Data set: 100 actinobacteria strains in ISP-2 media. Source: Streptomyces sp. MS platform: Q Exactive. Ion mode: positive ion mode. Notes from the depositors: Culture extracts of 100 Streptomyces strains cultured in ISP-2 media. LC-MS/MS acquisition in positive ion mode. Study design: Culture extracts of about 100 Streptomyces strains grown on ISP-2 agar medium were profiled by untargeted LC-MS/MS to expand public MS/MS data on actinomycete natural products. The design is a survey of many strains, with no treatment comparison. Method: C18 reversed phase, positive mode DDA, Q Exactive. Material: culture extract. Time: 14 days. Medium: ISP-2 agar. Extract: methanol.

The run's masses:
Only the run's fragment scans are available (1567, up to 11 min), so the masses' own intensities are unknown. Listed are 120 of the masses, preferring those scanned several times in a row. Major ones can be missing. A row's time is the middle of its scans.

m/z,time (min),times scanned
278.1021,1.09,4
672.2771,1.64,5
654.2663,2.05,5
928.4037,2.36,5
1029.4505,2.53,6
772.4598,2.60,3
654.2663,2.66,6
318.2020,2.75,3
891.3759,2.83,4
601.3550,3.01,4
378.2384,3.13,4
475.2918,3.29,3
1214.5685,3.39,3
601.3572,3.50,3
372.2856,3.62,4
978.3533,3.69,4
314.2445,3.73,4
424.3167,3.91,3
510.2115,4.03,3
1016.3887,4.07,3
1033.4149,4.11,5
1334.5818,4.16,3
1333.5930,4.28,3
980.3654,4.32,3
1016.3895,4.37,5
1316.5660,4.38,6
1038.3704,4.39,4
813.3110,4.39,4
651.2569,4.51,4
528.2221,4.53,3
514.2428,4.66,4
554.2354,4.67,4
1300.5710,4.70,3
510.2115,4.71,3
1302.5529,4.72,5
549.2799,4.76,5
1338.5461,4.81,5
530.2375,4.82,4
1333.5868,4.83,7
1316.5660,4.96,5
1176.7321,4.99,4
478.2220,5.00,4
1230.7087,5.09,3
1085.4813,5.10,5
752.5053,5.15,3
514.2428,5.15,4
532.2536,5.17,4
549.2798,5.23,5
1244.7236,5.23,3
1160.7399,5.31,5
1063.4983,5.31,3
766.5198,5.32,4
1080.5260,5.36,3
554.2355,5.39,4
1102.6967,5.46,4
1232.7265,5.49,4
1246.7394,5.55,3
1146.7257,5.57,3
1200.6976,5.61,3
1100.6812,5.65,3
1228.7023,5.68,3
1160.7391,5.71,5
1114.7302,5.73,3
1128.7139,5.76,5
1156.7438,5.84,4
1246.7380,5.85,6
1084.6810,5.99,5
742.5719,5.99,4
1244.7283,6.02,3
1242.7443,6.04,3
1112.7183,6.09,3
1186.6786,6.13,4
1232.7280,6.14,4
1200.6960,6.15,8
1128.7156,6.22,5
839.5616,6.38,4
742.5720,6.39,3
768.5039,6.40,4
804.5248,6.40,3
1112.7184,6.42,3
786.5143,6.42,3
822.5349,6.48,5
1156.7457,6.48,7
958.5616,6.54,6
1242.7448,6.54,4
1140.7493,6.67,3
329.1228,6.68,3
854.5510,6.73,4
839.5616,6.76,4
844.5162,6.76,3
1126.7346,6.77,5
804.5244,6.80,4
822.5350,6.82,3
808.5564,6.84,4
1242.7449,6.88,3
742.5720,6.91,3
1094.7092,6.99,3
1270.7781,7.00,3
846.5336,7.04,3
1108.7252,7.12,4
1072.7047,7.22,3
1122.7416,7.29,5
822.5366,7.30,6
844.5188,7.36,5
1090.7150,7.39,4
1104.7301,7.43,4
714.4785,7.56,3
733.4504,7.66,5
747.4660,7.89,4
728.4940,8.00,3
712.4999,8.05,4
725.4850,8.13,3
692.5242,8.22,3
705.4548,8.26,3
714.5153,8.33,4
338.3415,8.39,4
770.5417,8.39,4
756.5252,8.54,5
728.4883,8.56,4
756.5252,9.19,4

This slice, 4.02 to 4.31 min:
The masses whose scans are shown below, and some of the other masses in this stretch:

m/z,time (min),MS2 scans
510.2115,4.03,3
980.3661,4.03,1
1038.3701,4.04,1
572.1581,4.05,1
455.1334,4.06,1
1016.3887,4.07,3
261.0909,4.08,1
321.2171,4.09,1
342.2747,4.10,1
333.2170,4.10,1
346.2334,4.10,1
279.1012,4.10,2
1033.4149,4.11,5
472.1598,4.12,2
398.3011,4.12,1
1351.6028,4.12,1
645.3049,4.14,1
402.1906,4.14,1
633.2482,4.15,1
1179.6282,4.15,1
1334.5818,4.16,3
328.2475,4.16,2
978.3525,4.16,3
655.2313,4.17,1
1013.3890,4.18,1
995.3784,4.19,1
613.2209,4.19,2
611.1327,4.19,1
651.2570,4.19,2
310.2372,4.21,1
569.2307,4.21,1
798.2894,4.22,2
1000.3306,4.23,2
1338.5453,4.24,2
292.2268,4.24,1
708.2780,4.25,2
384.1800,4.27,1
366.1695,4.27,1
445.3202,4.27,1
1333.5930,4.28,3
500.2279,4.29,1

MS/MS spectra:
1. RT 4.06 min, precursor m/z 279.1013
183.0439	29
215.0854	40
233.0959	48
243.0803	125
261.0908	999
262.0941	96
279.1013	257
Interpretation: Composition C18H15O3+; not identified further.

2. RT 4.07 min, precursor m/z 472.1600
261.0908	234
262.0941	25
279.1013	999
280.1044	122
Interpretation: Ion C24H26NO9+, likely [M+NH4]+ of C24H22O9; structure open.
Chance of each structure for C24H22O9 [M+NH4]+:
- 0.17 O=C(O)C1OC(Oc2cc(-c3ccccc3)c(O)c(O)c2-c2ccccc2)C(O)C(O)C1O
- 0.13 Echoside C, O=C(O)C1OC(Oc2c(-c3ccccc3)cc(O)c(-c3ccccc3)c2O)C(O)C(O)C1O
- 0.70 something else

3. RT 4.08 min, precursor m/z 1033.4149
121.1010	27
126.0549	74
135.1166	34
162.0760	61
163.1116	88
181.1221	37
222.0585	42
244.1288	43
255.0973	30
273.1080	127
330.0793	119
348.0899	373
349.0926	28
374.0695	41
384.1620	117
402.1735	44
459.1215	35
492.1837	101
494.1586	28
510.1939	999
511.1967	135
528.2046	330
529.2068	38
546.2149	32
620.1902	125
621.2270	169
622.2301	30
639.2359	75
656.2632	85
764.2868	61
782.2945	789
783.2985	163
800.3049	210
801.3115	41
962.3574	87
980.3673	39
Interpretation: Low-mass fragments fit 163.1116 C11H15O+, 162.0760 C6H12NO4+, 126.0549 C6H8NO2+.

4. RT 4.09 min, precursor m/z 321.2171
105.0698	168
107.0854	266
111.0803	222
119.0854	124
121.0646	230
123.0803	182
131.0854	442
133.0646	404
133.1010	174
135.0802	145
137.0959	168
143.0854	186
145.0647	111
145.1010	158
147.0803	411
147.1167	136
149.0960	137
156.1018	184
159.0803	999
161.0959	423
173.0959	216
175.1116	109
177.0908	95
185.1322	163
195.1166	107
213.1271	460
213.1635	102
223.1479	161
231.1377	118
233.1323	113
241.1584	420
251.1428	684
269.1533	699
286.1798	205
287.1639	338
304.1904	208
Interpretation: Ranked ion formulas (unconfirmed): C18H29N2O3+ 0.85. The first would be C18H28N2O3 as [M+H]+. Precursor loses NH3 to 304.1904, H2O + NH3 to 286.1798. Low-mass fragments fit 143.0854 C11H11+, 131.0854 C10H11+, 121.0646 C8H9O+, 111.0803 C7H11O+, 107.0854 C8H11+.

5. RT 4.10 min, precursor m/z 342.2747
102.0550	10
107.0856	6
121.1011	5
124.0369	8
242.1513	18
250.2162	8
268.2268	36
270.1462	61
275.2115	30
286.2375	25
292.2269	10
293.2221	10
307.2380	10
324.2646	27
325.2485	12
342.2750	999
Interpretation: Best ion formula, uncertain: C18H36N3O3+.

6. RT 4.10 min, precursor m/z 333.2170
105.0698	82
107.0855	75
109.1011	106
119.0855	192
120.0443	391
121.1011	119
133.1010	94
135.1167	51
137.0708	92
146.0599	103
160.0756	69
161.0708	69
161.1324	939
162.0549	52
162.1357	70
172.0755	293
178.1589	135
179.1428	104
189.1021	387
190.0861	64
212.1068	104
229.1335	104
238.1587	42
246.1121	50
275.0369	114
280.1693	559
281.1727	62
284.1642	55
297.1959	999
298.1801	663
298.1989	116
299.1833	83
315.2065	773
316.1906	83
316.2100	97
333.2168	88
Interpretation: Ion C19H29N2O3+, likely [M+H]+ of C19H28N2O3; structure open.

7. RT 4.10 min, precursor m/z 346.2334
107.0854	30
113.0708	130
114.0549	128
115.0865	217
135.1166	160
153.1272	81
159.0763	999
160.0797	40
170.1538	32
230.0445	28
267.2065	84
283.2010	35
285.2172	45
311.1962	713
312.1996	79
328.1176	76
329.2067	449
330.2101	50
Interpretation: Ion C16H32N3O5+, likely [M+H]+ of C16H31N3O5; structure open.

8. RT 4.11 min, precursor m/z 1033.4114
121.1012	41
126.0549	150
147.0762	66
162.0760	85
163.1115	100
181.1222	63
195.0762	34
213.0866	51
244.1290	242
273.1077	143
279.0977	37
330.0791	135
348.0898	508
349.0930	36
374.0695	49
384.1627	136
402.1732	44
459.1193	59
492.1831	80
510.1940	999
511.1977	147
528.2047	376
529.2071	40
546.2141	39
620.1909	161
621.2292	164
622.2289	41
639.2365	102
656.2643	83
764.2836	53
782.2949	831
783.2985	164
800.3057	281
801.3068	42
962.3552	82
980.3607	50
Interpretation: Low-mass fragments fit 163.1115 C11H15O+, 162.0760 C6H12NO4+, 147.0762 C5H11N2O3+, 126.0549 C6H8NO2+.

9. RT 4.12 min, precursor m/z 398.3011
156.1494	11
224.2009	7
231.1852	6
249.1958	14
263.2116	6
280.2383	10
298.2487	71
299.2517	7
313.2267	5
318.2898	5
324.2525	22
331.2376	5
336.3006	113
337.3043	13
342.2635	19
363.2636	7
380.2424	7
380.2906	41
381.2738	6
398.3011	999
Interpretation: Ion C21H40N3O4+, likely [M+H]+ of C21H39N3O4; structure open. Likely class: Prenol lipids.

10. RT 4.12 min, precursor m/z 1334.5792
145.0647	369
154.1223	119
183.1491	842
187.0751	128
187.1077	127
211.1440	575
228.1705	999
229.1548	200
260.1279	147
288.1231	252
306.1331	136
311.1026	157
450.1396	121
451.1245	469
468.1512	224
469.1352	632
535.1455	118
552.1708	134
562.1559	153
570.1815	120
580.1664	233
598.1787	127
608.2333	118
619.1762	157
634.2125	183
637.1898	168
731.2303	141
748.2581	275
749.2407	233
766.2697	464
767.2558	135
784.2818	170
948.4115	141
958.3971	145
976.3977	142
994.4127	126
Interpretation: Best ion formula, uncertain: C62H84N11O22+. Another ion of the same compound would help confirm this.

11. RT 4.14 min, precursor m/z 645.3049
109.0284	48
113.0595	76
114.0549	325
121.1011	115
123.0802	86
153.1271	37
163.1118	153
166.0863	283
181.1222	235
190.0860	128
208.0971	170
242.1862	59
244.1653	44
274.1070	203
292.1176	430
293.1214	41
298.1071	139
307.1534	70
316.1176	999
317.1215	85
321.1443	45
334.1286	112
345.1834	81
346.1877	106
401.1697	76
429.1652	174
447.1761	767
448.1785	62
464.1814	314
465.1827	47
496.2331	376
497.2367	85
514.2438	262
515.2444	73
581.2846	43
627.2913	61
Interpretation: Low-mass fragments fit 166.0863 C9H12NO2+, 163.1118 C11H15O+, 123.0802 C8H11O+, 121.1011 C9H13+, 114.0549 C5H8NO2+.

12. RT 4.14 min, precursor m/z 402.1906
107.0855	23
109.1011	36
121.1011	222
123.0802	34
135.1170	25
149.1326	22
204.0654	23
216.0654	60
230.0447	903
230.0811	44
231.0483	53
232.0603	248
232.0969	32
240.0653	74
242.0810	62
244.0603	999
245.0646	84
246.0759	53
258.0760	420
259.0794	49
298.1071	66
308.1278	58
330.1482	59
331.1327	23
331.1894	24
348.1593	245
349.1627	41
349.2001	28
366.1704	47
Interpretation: Ion C22H28NO6+, likely [M+H]+ of C22H27NO6; structure open.

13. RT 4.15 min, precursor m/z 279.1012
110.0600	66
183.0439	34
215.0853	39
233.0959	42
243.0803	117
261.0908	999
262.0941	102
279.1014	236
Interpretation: Composition C18H15O3+; not identified further.

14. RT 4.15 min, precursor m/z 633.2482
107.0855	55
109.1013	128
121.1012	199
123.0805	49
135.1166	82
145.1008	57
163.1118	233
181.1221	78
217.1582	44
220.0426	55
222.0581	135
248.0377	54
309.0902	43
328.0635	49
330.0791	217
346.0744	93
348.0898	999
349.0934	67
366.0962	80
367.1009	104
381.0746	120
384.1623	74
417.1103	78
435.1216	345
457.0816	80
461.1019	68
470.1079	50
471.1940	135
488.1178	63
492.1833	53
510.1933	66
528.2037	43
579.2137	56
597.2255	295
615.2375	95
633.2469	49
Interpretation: Ion C31H41N2O10S+, likely [M+H]+ of C31H40N2O10S; structure open.

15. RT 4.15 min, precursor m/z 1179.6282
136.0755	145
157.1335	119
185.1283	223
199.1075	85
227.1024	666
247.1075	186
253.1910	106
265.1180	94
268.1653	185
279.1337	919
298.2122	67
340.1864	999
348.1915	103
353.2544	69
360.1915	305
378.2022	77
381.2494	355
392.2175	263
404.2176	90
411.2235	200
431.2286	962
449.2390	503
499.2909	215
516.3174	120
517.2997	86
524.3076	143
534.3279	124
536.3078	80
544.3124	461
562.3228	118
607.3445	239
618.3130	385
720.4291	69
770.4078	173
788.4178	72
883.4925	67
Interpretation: Low-mass fragments fit 157.1335 C8H17N2O+, 136.0755 C8H10NO+.

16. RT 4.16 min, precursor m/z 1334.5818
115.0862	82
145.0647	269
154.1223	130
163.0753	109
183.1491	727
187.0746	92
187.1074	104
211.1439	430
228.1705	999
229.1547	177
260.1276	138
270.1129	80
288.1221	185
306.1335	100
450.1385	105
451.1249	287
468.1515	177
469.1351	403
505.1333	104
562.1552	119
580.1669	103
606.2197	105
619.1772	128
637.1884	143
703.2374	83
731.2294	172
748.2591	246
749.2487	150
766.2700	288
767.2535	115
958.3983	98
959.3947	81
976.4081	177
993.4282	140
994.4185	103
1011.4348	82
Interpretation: Best ion formula, uncertain: C62H84N11O22+. Another ion of the same compound would help confirm this.

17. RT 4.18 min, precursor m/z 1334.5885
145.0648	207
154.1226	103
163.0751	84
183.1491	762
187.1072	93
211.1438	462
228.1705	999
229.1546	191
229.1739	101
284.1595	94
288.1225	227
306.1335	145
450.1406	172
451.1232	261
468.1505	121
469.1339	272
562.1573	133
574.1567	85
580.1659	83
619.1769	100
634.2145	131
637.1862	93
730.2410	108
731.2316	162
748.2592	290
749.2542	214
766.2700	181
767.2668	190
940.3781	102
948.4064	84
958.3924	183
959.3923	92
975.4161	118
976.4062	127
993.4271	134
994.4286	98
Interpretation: Low-mass fragments fit 154.1226 C9H16NO+.

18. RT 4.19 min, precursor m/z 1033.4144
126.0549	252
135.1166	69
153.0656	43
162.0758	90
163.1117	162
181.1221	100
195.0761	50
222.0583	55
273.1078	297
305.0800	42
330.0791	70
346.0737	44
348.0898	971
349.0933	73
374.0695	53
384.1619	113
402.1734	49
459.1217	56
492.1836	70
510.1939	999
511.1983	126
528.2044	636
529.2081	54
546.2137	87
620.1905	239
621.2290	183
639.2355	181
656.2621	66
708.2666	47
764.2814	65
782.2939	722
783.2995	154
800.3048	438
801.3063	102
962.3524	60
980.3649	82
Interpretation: Low-mass fragments fit 163.1117 C11H15O+, 162.0758 C6H12NO4+, 135.1166 C10H15+, 126.0549 C6H8NO2+.

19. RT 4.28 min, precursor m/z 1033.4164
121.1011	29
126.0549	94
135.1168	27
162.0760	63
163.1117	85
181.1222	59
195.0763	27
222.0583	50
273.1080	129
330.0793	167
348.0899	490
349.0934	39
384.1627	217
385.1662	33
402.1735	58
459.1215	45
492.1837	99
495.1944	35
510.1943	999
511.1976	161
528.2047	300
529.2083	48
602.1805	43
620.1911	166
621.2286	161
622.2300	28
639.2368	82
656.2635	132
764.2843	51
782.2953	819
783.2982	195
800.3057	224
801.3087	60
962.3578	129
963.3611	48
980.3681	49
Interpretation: Low-mass fragments fit 163.1117 C11H15O+, 162.0760 C6H12NO4+, 126.0549 C6H8NO2+.

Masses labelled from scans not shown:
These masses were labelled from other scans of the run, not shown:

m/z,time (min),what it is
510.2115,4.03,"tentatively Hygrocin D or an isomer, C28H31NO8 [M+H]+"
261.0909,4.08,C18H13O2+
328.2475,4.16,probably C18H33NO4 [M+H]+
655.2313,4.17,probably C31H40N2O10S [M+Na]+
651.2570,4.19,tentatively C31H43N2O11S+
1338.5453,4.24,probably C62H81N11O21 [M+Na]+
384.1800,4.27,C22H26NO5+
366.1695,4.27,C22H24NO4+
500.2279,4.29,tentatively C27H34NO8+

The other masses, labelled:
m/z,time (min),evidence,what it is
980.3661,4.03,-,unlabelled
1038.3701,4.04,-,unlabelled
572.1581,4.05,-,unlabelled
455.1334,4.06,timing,probably [M+H]+ of the molecule that gives 472.1598 (C24H22O9)
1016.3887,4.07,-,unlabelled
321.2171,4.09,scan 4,unlabelled
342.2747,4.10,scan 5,tentatively C18H36N3O3+
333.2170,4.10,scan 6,probably C19H28N2O3 [M+H]+
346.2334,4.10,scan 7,probably C16H31N3O5 [M+H]+
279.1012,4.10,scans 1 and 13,C18H15O3+
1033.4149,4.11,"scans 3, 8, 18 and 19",unlabelled
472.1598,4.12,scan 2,probably C24H22O9 [M+NH4]+
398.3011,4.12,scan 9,probably C21H39N3O4 [M+H]+
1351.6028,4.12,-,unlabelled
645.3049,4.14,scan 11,unlabelled
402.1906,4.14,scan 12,probably C22H27NO6 [M+H]+
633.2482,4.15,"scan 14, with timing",probably [M+H]+ of the molecule that gives 655.2313 (C31H40N2O10S)
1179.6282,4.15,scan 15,unlabelled
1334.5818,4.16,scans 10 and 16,tentatively C62H84N11O22+
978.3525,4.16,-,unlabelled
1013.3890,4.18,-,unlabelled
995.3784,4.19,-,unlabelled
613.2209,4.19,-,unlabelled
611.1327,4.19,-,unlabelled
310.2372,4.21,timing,probably [M+H-H2O]+ of the molecule that gives 328.2475 (C18H33NO4)
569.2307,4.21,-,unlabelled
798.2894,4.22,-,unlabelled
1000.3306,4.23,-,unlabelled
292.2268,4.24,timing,probably [M+H-2H2O]+ of the molecule that gives 328.2475 (C18H33NO4)
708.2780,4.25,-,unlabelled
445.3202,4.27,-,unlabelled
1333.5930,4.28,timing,probably [M+NH4]+ of the molecule that gives 1338.5453 (C62H81N11O21)

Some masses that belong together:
- At 4.12 min, 2 masses probably come from one molecule, C24H22O9: 472.1598 [M+NH4]+ and 455.1334 [M+H]+.
- At 4.16 min, 3 masses probably come from one molecule, C18H33NO4: 328.2475 [M+H]+, 310.2372 [M+H-H2O]+ and 292.2268 [M+H-2H2O]+.
- At 4.17 min, 2 masses probably come from one molecule, C31H40N2O10S: 655.2313 [M+Na]+ and 633.2482 [M+H]+.
- At 4.24 min, 2 masses probably come from one molecule, C62H81N11O21: 1338.5453 [M+Na]+ and 1333.5930 [M+NH4]+.